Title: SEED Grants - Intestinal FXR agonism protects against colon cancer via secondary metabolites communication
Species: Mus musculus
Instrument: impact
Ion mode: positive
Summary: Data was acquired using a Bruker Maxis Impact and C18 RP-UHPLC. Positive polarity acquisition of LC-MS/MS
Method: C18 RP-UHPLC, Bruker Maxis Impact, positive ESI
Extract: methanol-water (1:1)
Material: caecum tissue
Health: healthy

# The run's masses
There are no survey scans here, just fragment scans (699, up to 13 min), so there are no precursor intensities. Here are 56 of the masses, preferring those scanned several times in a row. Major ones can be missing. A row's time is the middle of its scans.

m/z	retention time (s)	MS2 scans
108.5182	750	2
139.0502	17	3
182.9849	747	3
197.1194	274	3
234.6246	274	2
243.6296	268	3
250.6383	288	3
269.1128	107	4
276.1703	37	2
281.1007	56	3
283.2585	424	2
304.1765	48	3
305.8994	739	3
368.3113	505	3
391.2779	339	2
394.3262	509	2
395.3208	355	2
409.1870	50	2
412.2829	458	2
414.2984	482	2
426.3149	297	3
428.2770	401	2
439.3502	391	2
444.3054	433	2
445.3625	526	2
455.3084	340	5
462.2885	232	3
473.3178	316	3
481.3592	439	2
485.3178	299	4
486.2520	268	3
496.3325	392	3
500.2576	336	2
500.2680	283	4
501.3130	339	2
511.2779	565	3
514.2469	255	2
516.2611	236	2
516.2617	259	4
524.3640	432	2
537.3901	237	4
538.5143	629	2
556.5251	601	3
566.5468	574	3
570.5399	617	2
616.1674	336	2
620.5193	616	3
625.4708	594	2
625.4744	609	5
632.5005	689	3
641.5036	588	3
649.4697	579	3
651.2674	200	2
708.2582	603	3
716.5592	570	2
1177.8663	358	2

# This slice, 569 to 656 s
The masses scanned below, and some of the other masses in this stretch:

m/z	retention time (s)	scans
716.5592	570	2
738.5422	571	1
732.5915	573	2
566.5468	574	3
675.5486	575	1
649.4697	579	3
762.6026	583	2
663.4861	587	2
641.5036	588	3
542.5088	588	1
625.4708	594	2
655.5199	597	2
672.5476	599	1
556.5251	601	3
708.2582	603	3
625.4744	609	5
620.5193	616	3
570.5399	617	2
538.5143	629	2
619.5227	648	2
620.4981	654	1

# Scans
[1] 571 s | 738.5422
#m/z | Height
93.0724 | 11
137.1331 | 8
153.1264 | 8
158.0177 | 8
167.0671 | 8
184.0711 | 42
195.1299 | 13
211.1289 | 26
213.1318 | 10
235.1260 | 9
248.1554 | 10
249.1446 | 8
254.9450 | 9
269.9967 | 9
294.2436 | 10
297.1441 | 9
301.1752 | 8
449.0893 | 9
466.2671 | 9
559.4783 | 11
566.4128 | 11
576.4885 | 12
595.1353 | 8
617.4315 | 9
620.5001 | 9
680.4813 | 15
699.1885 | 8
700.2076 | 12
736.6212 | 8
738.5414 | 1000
Ion formula probably C42H77NO7P+.

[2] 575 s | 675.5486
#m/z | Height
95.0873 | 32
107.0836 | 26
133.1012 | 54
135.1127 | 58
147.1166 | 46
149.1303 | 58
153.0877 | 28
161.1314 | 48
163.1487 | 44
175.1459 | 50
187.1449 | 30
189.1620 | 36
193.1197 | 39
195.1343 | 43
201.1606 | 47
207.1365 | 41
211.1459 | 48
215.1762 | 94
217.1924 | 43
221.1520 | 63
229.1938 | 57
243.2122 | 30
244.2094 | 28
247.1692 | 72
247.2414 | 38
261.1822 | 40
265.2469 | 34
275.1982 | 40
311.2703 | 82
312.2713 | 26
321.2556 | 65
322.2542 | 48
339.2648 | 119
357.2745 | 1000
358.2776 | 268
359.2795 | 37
Fragments with one fitting formula: 135.1127 C5H15N2O2+, 133.1012 C10H13+. Formula: undetermined. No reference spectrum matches.

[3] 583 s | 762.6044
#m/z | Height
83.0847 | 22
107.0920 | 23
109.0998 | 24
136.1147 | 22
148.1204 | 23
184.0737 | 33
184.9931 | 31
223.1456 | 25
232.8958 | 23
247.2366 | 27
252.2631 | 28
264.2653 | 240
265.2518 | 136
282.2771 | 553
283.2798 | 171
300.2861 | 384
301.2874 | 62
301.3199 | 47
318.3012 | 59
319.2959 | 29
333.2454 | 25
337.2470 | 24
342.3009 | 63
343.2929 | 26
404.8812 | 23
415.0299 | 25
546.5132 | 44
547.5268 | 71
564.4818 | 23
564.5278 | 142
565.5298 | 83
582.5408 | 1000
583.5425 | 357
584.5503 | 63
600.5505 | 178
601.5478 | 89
The ion is C42H84NO10+. Confidence 1.00.
Annotated peaks: 265.2518: C18H33O+; 318.3012: C18H40NO3+; 342.3009: C20H40NO3+; 546.5132: C32H68NO5+

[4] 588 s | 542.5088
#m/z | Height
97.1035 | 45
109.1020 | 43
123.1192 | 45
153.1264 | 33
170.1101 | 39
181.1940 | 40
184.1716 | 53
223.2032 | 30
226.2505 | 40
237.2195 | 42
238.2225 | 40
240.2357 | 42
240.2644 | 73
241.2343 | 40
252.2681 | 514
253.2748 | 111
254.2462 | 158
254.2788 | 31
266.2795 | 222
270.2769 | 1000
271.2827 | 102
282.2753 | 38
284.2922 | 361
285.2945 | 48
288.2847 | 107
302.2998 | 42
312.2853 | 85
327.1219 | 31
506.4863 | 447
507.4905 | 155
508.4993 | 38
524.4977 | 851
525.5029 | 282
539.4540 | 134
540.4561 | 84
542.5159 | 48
Mass differences fit H2O to 524.4977, 2 H2O to 506.4863. Formula: undetermined. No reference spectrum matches.

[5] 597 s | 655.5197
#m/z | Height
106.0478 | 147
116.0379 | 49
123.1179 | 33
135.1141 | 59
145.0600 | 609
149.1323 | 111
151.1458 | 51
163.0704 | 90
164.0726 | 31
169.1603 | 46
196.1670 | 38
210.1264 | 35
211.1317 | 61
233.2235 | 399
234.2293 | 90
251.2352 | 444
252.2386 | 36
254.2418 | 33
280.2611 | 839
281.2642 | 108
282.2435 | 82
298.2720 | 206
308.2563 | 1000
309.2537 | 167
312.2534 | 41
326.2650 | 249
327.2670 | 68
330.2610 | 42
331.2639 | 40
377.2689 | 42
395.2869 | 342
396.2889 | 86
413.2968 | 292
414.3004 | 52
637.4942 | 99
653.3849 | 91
The ion is C37H71N2O7+. A better scan would help confirm this.

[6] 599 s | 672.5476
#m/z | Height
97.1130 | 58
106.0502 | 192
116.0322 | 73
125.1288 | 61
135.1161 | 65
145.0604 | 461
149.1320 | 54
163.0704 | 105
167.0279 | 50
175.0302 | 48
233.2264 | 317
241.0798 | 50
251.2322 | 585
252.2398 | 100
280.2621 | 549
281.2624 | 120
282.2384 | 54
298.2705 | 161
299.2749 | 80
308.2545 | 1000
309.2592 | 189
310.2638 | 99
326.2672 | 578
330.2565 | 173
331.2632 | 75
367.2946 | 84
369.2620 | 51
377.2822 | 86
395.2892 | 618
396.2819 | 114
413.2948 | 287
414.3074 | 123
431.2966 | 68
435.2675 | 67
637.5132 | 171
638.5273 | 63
C37H74N3O7+; most likely C37H70N2O7 as [M+NH4]+. No structure assigned. Confidence 0.97.
Candidates for C37H70N2O7 [M+NH4]+, with the chance of each: CC(C)CCCCCCCCCCCC(=O)OC(CCCCCCCCCCCC(C)C)CC(=O)NCC(=O)NC(CO)C(=O)O: 0.46; NAGlySer 15:0/17:0, CCCCCCCCCCCCCCC(=O)OC(CCCCCCCC)CCCCCCCC(=O)NCC(=O)NC(CO)C(=O)O: 0.08; something else: 0.46
Annotated peaks: 106.0502: C3H8NO3+; 135.1161: C10H15+; 145.0604: C5H9N2O3+; 149.1320: C11H17+; 163.0704: C5H11N2O4+; 233.2264: C17H29+; 280.2621: C18H34NO+; 308.2545: C14H34N3O4+; 326.2672: C19H36NO3+; 330.2565: C20H32N3O+; 331.2632: C22H35O2+; 367.2946: C21H39N2O3+; 637.5132: C37H69N2O6+ (loss of H2O + NH3)

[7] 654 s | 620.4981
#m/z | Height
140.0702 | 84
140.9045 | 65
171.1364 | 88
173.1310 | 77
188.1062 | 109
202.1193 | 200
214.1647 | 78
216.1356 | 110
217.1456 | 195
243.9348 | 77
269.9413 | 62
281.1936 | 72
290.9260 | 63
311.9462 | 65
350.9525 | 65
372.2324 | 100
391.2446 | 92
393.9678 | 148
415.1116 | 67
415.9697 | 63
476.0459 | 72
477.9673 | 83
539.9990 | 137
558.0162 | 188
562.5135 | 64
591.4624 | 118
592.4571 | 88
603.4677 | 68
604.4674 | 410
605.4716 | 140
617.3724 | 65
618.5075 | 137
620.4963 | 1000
Reads as inorganic or metal-containing ion. A better scan would help confirm this. Confidence 0.77.

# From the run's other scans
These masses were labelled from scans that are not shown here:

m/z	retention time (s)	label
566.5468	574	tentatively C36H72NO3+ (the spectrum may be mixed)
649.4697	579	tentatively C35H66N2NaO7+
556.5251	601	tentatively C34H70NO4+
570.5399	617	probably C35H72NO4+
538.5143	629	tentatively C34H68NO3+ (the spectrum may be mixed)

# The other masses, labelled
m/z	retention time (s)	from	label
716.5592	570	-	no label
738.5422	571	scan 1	tentatively C42H77NO7P+
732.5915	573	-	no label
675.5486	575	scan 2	no label
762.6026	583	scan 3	C42H84NO10+
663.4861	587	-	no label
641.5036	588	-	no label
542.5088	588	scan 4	no label
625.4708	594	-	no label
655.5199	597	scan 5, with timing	probably [M+H]+ of the molecule that gives 672.5476 (C37H70N2O7)
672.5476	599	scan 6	probably C37H70N2O7 [M+NH4]+
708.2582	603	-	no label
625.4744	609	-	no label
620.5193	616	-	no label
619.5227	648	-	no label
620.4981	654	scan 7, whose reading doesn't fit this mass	no label

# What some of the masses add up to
- At 599 s, 2 masses probably come from one molecule, C37H70N2O7: 672.5476 [M+NH4]+ and 655.5199 [M+H]+.